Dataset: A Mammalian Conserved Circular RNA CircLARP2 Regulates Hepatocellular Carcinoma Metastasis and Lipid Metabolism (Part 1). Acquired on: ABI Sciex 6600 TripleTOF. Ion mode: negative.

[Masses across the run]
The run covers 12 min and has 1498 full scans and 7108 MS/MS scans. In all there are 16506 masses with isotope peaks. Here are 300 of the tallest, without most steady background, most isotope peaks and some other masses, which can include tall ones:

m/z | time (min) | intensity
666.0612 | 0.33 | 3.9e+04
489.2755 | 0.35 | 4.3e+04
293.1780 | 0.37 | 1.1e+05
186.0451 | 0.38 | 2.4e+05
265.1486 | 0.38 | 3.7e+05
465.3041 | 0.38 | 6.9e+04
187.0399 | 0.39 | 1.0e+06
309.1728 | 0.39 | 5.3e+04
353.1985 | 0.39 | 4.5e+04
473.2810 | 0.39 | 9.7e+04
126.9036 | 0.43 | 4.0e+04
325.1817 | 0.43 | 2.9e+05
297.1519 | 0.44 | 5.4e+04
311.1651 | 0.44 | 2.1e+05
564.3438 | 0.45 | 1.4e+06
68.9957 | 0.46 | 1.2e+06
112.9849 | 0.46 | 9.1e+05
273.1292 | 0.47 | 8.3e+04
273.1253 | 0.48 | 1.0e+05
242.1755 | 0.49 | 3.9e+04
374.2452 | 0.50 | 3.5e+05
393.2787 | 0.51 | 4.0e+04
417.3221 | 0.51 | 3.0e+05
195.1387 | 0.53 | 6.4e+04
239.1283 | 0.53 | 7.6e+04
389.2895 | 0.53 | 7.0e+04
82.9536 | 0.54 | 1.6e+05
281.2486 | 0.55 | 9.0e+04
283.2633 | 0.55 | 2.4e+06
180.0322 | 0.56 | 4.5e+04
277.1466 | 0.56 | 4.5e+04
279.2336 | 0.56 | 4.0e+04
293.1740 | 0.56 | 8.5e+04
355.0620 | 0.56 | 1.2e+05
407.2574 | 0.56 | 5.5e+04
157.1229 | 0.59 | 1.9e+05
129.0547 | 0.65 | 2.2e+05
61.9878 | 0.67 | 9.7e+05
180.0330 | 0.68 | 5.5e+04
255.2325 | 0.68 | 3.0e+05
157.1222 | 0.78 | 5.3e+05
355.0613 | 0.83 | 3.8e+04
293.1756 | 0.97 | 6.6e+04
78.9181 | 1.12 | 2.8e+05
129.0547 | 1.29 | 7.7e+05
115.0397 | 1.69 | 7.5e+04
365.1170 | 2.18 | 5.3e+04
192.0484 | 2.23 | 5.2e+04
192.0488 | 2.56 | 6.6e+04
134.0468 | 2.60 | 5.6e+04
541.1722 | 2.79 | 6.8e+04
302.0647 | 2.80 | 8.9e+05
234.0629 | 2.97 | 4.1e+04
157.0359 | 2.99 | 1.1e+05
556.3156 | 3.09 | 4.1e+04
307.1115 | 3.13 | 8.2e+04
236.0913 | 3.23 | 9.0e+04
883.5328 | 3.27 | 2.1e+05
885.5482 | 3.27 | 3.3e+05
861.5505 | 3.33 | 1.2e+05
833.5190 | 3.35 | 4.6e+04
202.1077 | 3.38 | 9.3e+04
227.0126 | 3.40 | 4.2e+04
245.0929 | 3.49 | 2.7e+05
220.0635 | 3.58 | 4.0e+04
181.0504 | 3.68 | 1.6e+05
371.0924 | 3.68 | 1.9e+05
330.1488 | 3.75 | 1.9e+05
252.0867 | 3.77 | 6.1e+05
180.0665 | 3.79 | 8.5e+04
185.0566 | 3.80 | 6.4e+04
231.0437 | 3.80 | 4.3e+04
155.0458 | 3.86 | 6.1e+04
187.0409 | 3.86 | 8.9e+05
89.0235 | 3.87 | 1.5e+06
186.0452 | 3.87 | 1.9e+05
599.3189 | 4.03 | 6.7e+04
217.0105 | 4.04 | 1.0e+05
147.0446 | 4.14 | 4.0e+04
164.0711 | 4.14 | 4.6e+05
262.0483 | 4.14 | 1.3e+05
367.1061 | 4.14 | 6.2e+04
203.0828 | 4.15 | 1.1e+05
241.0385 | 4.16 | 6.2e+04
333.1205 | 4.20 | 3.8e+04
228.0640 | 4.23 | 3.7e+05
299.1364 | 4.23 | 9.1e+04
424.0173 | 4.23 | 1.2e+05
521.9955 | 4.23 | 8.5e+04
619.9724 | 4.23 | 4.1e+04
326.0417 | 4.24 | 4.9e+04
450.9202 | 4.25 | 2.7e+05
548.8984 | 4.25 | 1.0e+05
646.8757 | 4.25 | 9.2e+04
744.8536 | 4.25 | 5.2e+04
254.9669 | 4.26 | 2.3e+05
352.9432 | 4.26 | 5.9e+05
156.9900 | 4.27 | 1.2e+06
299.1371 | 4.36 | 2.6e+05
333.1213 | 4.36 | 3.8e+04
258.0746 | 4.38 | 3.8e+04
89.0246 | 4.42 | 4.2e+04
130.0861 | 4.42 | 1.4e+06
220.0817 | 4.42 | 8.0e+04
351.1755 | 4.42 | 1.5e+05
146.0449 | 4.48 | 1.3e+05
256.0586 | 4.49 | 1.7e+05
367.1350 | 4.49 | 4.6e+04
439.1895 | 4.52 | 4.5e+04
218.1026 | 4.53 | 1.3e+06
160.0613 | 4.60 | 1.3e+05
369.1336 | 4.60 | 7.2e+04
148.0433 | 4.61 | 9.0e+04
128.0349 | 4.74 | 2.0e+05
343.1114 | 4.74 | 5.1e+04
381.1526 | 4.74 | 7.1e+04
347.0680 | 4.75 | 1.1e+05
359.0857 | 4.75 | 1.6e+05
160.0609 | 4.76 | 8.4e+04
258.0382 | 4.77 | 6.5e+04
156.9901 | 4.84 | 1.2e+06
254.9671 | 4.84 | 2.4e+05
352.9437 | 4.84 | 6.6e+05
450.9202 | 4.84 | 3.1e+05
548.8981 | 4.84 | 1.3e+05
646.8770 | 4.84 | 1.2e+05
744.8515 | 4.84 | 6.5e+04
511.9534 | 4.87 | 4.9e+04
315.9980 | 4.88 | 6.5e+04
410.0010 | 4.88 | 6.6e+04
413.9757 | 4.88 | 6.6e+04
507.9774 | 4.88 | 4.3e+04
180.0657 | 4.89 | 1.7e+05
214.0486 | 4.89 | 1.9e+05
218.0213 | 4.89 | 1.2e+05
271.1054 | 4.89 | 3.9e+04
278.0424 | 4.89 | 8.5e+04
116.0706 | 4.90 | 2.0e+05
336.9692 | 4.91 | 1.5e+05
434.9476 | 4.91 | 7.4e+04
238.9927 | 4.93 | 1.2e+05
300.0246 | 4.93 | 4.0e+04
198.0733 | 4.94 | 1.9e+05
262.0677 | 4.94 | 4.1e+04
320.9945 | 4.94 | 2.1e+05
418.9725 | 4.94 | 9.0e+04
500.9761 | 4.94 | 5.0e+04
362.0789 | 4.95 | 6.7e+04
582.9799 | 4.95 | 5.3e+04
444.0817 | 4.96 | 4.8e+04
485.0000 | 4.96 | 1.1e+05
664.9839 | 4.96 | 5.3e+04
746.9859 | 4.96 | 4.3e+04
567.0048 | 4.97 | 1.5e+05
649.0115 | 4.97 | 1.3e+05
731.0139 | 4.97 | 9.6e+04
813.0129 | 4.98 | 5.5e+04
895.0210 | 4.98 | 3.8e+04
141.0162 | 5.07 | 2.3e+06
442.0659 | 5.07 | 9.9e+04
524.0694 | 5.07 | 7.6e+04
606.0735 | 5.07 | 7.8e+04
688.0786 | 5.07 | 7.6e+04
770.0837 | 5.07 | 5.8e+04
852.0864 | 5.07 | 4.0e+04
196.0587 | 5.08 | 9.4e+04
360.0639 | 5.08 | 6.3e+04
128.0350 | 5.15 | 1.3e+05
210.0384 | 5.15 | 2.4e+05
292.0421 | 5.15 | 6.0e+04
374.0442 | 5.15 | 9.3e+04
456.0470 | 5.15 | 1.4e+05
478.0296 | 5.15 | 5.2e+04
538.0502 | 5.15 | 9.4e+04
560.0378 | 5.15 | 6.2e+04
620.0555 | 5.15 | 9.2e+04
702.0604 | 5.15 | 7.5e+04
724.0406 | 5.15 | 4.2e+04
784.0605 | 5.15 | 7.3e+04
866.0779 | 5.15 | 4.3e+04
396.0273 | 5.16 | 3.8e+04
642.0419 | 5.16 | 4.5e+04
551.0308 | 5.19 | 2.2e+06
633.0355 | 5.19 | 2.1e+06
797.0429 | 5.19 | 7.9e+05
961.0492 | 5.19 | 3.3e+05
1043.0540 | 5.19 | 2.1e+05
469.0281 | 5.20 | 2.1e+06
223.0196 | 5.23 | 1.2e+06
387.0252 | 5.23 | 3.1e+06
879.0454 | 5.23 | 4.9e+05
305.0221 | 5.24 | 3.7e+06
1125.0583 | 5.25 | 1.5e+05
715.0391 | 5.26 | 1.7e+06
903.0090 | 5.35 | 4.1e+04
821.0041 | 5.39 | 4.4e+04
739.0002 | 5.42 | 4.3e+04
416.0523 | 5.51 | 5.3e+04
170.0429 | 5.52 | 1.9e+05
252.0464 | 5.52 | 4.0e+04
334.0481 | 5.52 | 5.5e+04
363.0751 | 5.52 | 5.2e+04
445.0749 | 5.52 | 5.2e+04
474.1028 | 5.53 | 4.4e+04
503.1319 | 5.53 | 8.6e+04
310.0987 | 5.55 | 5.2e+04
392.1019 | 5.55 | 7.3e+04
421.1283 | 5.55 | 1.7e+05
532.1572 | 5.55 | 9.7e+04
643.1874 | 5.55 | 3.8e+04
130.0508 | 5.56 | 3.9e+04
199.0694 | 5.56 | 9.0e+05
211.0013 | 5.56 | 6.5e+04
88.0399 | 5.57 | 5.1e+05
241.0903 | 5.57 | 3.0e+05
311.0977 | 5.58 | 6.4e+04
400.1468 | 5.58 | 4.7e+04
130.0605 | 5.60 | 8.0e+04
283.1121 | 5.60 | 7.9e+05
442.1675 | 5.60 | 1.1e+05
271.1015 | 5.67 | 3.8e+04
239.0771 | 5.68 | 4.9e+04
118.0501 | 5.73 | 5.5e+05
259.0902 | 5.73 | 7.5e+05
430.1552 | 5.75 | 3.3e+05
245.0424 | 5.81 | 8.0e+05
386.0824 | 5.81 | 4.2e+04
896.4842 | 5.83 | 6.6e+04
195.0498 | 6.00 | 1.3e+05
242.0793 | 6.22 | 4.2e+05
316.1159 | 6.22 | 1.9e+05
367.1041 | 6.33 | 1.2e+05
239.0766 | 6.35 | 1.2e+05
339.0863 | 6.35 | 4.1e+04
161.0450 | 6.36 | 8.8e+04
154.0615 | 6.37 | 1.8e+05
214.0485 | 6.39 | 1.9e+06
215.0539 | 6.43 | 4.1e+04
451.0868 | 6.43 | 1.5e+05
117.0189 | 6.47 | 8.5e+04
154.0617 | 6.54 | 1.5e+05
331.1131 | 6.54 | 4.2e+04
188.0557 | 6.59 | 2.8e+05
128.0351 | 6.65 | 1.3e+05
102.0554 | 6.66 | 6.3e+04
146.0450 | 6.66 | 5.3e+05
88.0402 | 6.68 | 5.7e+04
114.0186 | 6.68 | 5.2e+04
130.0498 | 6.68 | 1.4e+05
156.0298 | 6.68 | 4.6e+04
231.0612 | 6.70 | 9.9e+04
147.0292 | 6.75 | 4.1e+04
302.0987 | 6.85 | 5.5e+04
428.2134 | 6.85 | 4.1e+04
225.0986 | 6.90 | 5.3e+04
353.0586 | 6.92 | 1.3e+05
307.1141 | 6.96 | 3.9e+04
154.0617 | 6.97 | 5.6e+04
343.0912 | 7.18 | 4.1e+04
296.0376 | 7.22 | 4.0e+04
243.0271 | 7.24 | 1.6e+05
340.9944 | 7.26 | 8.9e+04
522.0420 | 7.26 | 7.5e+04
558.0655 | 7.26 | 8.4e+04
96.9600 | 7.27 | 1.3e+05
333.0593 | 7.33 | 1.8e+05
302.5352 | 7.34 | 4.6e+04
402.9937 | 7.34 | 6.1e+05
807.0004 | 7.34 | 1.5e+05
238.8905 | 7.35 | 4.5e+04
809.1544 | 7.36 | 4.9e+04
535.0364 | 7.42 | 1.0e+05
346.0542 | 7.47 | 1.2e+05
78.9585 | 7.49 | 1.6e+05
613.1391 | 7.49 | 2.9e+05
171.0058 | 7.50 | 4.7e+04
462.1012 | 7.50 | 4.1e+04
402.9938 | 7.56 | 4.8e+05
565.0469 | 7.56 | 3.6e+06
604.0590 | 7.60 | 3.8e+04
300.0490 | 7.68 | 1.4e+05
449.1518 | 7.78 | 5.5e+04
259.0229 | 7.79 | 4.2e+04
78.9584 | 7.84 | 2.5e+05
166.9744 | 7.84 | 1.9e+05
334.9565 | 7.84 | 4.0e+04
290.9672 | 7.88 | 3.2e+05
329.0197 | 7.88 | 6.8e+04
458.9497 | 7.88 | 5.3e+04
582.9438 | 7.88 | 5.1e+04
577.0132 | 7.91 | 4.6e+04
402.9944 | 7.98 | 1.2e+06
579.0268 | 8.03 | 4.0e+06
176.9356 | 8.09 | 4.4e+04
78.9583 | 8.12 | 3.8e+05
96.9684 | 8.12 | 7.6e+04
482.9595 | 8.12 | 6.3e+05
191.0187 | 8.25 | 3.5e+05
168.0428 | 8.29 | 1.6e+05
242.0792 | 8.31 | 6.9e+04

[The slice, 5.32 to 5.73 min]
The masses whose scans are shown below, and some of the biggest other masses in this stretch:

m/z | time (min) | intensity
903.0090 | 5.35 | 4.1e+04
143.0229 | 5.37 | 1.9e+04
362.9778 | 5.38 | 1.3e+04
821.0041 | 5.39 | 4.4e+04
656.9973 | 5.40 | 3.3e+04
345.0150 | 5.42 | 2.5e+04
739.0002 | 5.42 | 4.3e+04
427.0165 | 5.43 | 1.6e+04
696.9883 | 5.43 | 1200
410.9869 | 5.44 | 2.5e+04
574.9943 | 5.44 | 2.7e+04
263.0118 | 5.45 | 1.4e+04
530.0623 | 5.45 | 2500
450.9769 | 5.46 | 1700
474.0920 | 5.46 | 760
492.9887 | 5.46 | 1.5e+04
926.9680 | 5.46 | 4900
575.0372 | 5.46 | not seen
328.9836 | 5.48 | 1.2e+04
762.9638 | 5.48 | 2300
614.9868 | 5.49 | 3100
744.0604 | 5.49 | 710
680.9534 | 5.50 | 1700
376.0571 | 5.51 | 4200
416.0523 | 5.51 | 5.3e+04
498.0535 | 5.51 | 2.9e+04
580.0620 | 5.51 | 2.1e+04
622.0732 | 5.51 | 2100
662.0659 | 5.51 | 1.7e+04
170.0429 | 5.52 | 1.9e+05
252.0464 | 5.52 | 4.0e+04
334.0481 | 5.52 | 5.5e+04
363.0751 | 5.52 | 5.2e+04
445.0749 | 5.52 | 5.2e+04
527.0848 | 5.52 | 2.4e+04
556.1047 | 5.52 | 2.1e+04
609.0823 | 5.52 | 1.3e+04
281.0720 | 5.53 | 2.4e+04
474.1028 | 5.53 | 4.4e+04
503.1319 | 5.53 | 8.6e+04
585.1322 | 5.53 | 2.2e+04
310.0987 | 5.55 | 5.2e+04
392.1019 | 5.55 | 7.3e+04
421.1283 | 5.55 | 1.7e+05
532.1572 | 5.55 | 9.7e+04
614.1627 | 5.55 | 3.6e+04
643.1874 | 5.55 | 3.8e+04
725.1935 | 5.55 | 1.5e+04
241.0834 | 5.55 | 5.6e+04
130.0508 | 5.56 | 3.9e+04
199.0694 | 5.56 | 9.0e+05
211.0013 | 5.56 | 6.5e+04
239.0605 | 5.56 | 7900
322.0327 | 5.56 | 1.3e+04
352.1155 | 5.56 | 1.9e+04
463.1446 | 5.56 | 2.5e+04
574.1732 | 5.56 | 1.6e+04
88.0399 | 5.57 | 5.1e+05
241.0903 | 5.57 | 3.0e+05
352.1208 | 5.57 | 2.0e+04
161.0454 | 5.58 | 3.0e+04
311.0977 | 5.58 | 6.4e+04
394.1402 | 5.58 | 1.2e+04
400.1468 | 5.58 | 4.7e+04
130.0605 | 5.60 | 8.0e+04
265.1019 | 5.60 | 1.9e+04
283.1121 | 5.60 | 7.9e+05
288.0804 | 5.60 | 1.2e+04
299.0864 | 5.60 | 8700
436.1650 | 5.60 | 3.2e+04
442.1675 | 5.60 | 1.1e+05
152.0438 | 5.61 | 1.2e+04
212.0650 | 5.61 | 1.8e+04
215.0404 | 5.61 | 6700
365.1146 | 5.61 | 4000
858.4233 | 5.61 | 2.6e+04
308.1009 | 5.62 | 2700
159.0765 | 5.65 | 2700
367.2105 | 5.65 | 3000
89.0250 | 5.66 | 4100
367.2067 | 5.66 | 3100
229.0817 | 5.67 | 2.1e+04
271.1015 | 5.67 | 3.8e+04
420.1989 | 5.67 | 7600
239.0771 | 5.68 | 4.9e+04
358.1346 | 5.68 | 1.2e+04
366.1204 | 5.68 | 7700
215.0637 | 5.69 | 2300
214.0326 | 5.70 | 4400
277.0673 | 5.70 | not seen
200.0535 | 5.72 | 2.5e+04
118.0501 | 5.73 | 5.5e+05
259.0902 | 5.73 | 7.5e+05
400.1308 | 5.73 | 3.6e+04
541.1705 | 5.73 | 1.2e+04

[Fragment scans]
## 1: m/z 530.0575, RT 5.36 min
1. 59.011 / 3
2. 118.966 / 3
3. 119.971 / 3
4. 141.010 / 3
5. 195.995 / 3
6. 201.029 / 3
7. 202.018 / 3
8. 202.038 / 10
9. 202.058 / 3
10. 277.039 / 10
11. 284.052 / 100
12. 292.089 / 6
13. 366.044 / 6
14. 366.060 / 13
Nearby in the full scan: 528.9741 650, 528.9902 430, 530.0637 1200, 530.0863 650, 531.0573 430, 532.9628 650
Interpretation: Formula candidates: C15H22N3O14P2- 0.44. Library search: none.

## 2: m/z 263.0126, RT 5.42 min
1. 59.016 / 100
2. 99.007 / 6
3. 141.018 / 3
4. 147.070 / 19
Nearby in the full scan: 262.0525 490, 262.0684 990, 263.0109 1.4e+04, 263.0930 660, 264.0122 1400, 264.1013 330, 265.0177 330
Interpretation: Reads as salt cluster ion (C6H10O7Na3-). Estimated probability 0.97.

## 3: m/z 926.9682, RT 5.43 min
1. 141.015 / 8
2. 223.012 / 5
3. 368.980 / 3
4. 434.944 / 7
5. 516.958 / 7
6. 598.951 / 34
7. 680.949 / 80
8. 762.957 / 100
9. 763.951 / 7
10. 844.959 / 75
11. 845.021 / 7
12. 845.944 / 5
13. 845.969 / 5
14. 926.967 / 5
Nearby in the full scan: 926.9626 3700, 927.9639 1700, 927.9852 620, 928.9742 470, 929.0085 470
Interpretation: Reads as salt cluster ion (C20H33O24PNa7K2-). Estimated probability 0.91.

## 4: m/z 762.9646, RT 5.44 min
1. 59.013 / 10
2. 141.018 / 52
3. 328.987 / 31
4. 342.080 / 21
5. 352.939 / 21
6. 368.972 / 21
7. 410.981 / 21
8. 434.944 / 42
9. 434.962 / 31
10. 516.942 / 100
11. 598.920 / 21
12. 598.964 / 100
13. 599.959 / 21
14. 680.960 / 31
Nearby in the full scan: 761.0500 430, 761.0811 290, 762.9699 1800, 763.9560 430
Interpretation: Reads as salt cluster ion (C16H27O20PNa5K2-). Estimated probability 0.89.

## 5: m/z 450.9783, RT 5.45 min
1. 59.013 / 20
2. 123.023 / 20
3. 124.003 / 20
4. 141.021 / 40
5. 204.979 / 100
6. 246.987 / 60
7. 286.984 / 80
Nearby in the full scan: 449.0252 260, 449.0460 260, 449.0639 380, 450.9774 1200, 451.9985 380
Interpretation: Reads as inorganic or metal-containing ion. This scan alone may not settle the call. Estimated probability 0.78.

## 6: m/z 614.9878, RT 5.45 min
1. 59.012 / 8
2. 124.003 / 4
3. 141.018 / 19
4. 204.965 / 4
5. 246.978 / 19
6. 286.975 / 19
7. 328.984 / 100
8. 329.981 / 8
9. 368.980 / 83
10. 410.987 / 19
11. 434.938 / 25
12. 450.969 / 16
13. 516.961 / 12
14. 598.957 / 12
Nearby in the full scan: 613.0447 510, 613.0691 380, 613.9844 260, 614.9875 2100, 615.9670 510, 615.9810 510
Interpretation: Reads as inorganic or metal-containing ion. Estimated probability 0.80.

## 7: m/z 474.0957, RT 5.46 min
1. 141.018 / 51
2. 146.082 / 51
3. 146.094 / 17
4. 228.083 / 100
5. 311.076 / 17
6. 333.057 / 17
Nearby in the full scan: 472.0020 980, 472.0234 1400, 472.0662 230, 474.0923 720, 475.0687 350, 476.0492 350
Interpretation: By mass alone: 146.082 C6H12NO3-. Formula candidates: C29H16NO6- 0.10. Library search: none.

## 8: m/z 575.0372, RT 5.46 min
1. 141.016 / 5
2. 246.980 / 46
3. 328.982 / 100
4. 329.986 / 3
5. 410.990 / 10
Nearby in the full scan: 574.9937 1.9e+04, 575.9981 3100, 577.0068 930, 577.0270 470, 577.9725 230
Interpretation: Reads as inorganic or metal-containing ion. Estimated probability 0.65.

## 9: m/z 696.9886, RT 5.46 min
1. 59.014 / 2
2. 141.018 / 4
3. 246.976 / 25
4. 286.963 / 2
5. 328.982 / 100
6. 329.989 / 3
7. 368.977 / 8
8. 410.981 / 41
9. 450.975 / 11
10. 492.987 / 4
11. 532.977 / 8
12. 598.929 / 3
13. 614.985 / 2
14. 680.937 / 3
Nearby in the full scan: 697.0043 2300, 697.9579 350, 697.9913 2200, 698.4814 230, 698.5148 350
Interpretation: Reads as inorganic or metal-containing ion. Estimated probability 0.80.

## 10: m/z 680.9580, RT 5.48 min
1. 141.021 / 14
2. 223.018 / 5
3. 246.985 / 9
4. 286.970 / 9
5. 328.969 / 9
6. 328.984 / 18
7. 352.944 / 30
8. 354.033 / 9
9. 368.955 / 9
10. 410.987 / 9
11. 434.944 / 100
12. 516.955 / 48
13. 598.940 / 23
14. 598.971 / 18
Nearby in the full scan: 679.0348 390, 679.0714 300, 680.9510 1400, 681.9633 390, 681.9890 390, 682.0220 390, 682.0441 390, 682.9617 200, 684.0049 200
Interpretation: Reads as inorganic or metal-containing ion. Estimated probability 0.65.

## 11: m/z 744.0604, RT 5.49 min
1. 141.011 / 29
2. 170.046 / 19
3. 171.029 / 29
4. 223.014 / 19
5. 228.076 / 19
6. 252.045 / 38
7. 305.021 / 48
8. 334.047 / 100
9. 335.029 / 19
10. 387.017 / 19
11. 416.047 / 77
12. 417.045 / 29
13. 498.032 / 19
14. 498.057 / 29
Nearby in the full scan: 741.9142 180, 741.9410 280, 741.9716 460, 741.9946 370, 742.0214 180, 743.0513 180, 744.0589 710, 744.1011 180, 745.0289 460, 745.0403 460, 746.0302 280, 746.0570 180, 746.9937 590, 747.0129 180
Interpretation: Formula candidates: C31H23NO19P- 0.10. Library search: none.

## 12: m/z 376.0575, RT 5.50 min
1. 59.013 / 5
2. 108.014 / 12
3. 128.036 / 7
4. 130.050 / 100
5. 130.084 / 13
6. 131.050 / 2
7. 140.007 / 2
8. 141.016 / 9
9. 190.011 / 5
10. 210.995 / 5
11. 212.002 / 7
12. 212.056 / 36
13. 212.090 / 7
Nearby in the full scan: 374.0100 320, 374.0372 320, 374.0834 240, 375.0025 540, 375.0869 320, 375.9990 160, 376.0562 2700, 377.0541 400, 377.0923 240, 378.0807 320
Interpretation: No formula scored well. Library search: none.

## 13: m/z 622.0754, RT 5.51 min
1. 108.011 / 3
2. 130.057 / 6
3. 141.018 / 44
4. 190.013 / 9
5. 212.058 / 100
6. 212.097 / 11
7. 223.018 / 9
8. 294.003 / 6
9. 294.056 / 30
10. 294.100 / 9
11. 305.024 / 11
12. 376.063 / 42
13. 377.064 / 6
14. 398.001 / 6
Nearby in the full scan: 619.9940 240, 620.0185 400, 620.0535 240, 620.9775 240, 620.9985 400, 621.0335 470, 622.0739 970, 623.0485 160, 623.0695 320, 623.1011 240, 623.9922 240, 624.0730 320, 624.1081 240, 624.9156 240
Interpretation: Formula candidates: C29H21NO13P- 0.09. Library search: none.

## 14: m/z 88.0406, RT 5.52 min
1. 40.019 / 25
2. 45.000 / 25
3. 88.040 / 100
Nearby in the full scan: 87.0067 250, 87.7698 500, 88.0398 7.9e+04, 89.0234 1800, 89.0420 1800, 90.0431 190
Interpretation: Ion formula C3H6NO2-; adduct and structure open. Estimated probability 0.99.
Peak formulas, by exact mass:
  m/z 40.019 C2H2N- (CH4O2 lost)
  m/z 88.040 C3H6NO2- precursor

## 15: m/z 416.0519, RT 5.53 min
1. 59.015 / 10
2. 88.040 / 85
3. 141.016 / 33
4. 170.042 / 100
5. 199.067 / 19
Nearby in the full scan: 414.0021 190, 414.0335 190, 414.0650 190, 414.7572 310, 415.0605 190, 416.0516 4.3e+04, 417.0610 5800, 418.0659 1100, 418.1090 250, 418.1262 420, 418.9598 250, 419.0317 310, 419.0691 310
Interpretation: By mass alone: 88.040 C3H6NO2-, 59.015 C2H3O2-. No formula scored well. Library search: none.

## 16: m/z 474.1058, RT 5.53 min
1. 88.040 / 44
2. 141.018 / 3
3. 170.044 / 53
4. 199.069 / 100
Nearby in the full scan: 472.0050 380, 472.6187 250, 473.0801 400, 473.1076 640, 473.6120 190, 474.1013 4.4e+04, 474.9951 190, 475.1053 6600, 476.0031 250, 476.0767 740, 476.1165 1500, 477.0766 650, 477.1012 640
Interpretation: By mass alone: 88.040 C3H6NO2-. Formula candidates: C22H20NO11- 0.35. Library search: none.

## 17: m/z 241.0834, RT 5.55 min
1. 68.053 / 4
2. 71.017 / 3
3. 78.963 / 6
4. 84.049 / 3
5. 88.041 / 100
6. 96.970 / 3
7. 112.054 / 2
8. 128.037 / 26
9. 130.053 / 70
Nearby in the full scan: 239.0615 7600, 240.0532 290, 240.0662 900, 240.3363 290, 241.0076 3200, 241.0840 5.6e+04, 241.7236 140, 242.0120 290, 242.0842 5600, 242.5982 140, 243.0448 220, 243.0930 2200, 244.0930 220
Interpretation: The ion is best explained as C10H13N2O5-.
Peak formulas, by exact mass:
  m/z 88.041 C3H6NO2-

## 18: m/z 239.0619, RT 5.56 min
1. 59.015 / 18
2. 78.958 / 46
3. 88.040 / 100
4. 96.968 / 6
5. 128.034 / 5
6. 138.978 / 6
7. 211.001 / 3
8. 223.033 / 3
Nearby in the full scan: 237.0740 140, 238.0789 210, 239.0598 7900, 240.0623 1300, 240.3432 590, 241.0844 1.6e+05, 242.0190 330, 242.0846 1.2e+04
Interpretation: By mass alone: 59.015 C2H3O2-. No formula scored well. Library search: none.

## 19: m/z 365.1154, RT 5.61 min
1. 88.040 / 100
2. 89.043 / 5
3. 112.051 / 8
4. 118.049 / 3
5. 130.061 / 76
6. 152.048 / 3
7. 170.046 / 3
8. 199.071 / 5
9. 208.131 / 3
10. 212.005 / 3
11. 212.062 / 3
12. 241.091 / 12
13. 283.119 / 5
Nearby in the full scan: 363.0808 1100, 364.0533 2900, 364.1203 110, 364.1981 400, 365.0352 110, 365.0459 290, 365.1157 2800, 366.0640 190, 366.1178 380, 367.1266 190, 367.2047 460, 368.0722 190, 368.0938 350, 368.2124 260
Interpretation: By mass alone: 112.051 C4H6N3O-, 88.040 C3H6NO2-. No formula scored well. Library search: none.

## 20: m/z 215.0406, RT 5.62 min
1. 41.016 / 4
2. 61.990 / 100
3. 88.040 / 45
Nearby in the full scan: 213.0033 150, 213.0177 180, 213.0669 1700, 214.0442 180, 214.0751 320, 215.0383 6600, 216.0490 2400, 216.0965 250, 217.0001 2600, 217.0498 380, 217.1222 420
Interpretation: By mass alone: 88.040 C3H6NO2-. Formula candidates: C6H7N4O5- 0.13. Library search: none.

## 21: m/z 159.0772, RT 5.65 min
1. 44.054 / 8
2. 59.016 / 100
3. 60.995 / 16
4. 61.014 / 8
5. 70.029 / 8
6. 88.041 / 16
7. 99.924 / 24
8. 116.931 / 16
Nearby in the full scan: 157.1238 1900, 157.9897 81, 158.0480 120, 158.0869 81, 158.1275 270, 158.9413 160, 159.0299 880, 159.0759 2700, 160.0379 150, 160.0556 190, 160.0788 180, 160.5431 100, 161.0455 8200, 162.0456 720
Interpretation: Ion formula C6H11N2O3-; adduct and structure open. This scan alone may not settle the call. Some main peaks are unassigned, so the spectrum may be mixed.

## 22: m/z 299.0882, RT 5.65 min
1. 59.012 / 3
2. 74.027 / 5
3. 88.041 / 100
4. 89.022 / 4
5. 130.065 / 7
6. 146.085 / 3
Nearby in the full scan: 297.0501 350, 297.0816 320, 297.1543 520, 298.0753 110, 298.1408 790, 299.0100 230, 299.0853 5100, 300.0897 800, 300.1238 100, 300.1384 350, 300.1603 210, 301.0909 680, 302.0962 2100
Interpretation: Best ion formula, uncertain: C10H14F3N2O5-. Another ion of the same compound would help confirm this. Estimated probability 0.60.
Peak formulas, by exact mass:
  m/z 88.041 C3H6NO2-

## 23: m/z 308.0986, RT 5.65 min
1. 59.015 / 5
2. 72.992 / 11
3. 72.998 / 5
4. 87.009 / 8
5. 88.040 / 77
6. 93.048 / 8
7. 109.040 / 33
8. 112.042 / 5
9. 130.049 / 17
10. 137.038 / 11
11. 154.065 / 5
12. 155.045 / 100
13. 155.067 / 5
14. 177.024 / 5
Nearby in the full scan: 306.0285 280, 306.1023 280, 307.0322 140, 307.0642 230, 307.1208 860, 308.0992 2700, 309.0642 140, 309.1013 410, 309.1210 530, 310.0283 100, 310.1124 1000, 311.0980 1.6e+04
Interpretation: By mass alone: 112.042 C5H6NO2-, 88.040 C3H6NO2-, 87.009 C3H3O3-, 72.992 C2HO3-, 59.015 C2H3O2-. No formula scored well. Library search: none.

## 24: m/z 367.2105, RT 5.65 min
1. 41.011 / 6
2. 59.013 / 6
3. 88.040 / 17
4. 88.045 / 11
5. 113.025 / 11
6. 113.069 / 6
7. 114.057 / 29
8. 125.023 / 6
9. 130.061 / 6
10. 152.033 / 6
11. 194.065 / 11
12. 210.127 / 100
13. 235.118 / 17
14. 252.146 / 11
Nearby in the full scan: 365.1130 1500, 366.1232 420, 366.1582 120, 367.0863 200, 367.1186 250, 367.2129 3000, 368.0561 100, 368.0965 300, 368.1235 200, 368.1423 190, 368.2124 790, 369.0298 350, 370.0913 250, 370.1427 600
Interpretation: Best ion formula, uncertain: C16H27N6O4-. Estimated probability 0.51.
Ranked candidates for C16H28N6O4 [M-H]-:
  H-arg-pro-pro-oh sulfate salt, NC(N)=NCCCC(N)C(=O)N1CCCC1C(=O)N1CCCC1C(=O)O (44%)
  not listed (56%)
Peak formulas, by exact mass:
  m/z 88.040 C3H6NO2-
  m/z 113.025 C5H5O3-
  m/z 114.057 C5H8NO2-
  m/z 130.061 C4H8N3O2-
  m/z 252.146 C11H18N5O2-

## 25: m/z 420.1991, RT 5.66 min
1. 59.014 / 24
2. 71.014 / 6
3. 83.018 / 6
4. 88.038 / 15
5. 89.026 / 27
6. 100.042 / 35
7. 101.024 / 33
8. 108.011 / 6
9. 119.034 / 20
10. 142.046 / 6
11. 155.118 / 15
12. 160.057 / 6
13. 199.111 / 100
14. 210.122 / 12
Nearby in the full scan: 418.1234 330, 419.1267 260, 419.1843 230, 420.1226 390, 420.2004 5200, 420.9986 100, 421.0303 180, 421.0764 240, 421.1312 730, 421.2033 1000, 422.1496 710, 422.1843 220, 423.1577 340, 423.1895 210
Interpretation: Best ion formula, uncertain: C17H30N3O9-. Estimated probability 0.63.
Ranked candidates for C17H31N3O9 [M-H]-:
  CC(=O)NC1C(OC(C)C(NC(=O)C(N)C(C)C)C(=O)O)OC(CO)C(O)C1O (in silico) (6%)
  CC(=O)NC1C(OC(C)C(N)C(=O)NC(C(=O)O)C(C)C)OC(CO)C(O)C1O (in silico) (4%)
  not listed (90%)
Peak formulas, by exact mass:
  m/z 59.014 C2H3O2-
  m/z 71.014 C3H3O2-
  m/z 101.024 C4H5O3-
  m/z 155.118 C8H15N2O-

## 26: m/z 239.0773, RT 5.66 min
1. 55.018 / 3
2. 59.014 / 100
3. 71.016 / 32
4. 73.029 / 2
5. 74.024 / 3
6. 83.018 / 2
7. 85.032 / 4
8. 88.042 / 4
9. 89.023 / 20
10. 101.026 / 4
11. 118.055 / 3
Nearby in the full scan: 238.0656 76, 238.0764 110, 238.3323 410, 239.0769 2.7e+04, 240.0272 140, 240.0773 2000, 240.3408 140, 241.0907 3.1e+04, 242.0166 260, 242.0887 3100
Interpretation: Ion formula C8H15O8-; adduct and structure open. Estimated probability 0.99.
Ranked candidates for C8H16O8 [M-H]-:
  2-(2,2-dihydroxyethoxy)-6-(hydroxymethyl)oxane-3,4,5-triol, OCC1OC(OCC(O)O)C(O)C(O)C1O (11%)
  glycero-galacto-Octulose, OCC(O)C1OC(O)(CO)C(O)C(O)C1O (6%)
  2-(1,2-dihydroxyethoxy)-6-(hydroxymethyl)oxane-3,4,5-triol, OCC(O)OC1OC(CO)C(O)C(O)C1O (5%)
  6-(1,2,3-trihydroxypropyl)oxane-2,3,4,5-tetrol, OCC(O)C(O)C1OC(O)C(O)C(O)C1O (4%)
  not listed (74%)
Peak formulas, by exact mass:
  m/z 59.014 C2H3O2-
  m/z 89.023 C3H5O3-

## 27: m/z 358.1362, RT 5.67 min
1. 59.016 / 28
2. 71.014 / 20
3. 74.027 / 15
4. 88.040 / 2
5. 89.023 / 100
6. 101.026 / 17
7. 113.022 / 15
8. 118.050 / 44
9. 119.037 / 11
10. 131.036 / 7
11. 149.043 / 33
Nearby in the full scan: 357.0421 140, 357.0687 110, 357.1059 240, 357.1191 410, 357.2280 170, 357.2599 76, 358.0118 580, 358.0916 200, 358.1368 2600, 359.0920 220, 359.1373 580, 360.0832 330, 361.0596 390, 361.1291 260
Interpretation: Ion formula C12H24NO11-; adduct and structure open. Estimated probability 0.91.
Peak formulas, by exact mass:
  m/z 71.014 C3H3O2-
  m/z 89.023 C3H5O3-
  m/z 118.050 C4H8NO3-
  m/z 131.036 C5H7O4-

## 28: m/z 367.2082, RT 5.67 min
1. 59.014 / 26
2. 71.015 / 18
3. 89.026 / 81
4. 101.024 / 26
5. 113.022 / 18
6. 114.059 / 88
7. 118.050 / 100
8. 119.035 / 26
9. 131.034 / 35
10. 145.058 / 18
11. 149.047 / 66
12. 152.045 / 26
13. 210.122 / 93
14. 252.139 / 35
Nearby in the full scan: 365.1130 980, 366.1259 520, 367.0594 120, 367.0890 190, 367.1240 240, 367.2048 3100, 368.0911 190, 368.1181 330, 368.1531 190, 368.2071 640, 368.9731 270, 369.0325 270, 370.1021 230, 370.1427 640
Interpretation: C16H27N6O4-; most likely C16H28N6O4 as [M-H]-. No structure assigned. This scan alone may not settle the call. Estimated probability 0.71.
Ranked candidates for C16H28N6O4 [M-H]-:
  H-arg-pro-pro-oh sulfate salt, NC(N)=NCCCC(N)C(=O)N1CCCC1C(=O)N1CCCC1C(=O)O (31%)
  Pro-Arg-Pro, N=C(N)NCCCC(NC(=O)C1CCCN1)C(=O)N1CCCC1C(=O)O (6%)
  not listed (63%)
Peak formulas, by exact mass:
  m/z 59.014 C2H3O2-
  m/z 71.015 C3H3O2-
  m/z 101.024 C4H5O3-
  m/z 118.050 C4H8NO3-
  m/z 131.034 C5H7O4-
  m/z 149.047 C6H5N4O-
  m/z 210.122 C5H16N5O4-

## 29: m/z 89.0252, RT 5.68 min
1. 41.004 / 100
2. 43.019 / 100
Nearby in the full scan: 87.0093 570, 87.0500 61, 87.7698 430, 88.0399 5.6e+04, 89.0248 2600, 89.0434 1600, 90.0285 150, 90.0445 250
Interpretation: Ion formula C3H5O3-; adduct and structure open. Estimated probability 1.00. The spectrum may be mixed.
Peak formulas, by exact mass:
  m/z 41.004 C2HO- (CH4O2 lost)
  m/z 43.019 C2H3O- (CH2O2 lost)

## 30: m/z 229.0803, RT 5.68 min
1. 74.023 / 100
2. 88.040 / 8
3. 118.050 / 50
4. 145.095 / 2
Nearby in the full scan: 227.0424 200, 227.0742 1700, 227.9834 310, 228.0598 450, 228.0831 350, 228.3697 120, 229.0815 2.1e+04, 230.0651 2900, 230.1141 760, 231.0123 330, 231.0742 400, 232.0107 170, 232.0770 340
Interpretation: By mass alone: 118.050 C4H8NO3-, 88.040 C3H6NO2-. No formula scored well. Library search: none.

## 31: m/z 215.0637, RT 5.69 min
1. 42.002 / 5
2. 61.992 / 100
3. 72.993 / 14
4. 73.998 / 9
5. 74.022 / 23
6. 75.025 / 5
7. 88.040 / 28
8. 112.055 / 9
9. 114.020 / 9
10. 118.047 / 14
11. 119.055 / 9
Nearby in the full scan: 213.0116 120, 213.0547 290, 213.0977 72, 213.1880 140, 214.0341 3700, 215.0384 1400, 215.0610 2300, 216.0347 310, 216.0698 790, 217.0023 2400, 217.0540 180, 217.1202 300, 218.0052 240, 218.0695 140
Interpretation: By mass alone: 88.040 C3H6NO2-, 72.993 C2HO3-. No formula scored well. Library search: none.

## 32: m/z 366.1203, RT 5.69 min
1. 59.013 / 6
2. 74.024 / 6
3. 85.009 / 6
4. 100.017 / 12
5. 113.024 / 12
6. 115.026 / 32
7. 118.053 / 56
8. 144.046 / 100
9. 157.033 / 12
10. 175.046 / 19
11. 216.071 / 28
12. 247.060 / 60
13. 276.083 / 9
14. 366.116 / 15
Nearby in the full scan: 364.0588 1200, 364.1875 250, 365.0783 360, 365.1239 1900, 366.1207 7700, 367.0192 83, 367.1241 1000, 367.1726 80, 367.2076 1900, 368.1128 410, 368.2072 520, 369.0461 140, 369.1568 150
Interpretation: By mass alone: 74.024 C2H4NO2-, 59.013 C2H3O2-. No formula scored well. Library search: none.

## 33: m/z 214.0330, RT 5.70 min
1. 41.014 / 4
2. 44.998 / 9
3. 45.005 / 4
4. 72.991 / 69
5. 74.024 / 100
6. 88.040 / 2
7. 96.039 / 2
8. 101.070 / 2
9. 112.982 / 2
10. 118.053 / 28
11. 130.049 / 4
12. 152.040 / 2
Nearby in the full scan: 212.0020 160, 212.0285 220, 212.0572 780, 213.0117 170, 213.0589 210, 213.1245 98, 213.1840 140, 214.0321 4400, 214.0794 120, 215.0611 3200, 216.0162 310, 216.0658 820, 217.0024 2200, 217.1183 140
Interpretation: By mass alone: 74.024 C2H4NO2-. Possible markers: 74.024 (glycinate). Formula candidates: C6H7F3NO4- 0.37. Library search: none.

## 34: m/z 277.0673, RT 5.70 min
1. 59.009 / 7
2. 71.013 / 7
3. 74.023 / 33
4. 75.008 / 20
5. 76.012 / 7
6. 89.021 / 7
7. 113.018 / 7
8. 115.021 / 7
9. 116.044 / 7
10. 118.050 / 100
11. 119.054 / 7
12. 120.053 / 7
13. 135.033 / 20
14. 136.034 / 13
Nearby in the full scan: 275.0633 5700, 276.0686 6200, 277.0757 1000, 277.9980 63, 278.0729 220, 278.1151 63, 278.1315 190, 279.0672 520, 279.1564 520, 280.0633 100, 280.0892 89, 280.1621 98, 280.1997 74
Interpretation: By mass alone: 118.050 C4H8NO3-, 75.008 C2H3O3-, 71.013 C3H3O2-. No formula scored well. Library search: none.

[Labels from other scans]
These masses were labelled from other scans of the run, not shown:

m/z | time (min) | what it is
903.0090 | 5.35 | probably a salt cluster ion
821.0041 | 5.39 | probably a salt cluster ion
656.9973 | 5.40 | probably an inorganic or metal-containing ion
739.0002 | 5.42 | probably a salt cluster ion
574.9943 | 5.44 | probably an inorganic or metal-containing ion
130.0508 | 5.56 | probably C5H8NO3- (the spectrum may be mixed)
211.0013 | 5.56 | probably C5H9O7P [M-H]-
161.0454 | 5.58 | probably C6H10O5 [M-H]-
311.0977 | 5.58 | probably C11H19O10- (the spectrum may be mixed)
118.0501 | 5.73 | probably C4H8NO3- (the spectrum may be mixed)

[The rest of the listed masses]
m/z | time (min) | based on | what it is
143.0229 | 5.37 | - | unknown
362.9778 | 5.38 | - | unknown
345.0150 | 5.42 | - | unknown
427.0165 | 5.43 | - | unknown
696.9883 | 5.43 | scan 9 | probably an inorganic or metal-containing ion
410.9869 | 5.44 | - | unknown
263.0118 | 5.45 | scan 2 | probably a salt cluster ion
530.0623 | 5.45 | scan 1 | unknown
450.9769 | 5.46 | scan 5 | probably an inorganic or metal-containing ion
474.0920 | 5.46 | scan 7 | unknown
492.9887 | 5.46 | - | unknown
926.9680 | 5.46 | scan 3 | probably a salt cluster ion
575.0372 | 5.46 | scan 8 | probably an inorganic or metal-containing ion (not in the survey scan, so doubtful)
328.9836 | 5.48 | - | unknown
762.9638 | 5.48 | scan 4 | probably a salt cluster ion
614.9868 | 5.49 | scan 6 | probably an inorganic or metal-containing ion
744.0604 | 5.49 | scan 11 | unknown
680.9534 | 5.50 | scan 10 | probably an inorganic or metal-containing ion
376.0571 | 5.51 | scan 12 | unknown
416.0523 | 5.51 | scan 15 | unknown
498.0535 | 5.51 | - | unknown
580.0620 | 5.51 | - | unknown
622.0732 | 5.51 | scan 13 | unknown
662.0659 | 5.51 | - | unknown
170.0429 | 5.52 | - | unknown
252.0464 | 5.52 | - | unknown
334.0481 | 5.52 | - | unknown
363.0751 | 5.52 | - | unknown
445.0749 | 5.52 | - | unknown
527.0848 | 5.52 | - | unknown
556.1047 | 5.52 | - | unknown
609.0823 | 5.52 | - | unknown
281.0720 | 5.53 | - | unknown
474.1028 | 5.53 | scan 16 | unknown
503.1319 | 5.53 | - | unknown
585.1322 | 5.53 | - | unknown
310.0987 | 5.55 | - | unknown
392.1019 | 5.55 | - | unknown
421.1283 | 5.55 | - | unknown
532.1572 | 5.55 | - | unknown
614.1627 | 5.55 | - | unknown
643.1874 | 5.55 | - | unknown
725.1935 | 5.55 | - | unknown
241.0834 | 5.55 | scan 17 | C10H13N2O5-
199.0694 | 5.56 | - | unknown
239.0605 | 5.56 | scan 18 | unknown
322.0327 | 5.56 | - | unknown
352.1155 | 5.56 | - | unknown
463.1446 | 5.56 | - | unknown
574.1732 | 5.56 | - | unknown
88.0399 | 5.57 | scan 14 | C3H6NO2-
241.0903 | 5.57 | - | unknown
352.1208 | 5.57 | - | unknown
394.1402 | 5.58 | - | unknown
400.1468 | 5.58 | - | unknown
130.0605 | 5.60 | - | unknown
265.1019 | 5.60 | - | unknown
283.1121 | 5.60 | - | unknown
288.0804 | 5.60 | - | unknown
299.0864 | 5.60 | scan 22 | tentatively C10H14F3N2O5-
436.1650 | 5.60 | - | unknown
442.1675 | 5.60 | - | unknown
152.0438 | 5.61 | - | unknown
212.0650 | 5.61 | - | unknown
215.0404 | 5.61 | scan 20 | unknown
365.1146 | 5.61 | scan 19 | unknown
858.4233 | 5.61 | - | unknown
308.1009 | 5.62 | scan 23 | unknown
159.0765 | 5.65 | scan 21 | probably C6H11N2O3- (the spectrum may be mixed)
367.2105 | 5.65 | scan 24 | tentatively C16H27N6O4-
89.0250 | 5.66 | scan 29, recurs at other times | C3H5O3- (the spectrum may be mixed) (perhaps background, or a peak's tail)
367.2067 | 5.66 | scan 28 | probably C16H28N6O4 [M-H]-
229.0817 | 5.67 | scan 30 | unknown
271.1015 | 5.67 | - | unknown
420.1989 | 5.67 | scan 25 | tentatively C17H30N3O9-
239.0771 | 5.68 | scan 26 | C8H15O8-
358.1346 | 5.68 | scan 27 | C12H24NO11-
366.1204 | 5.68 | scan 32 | unknown
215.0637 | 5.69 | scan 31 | unknown
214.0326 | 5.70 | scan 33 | unknown
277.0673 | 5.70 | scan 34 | unknown
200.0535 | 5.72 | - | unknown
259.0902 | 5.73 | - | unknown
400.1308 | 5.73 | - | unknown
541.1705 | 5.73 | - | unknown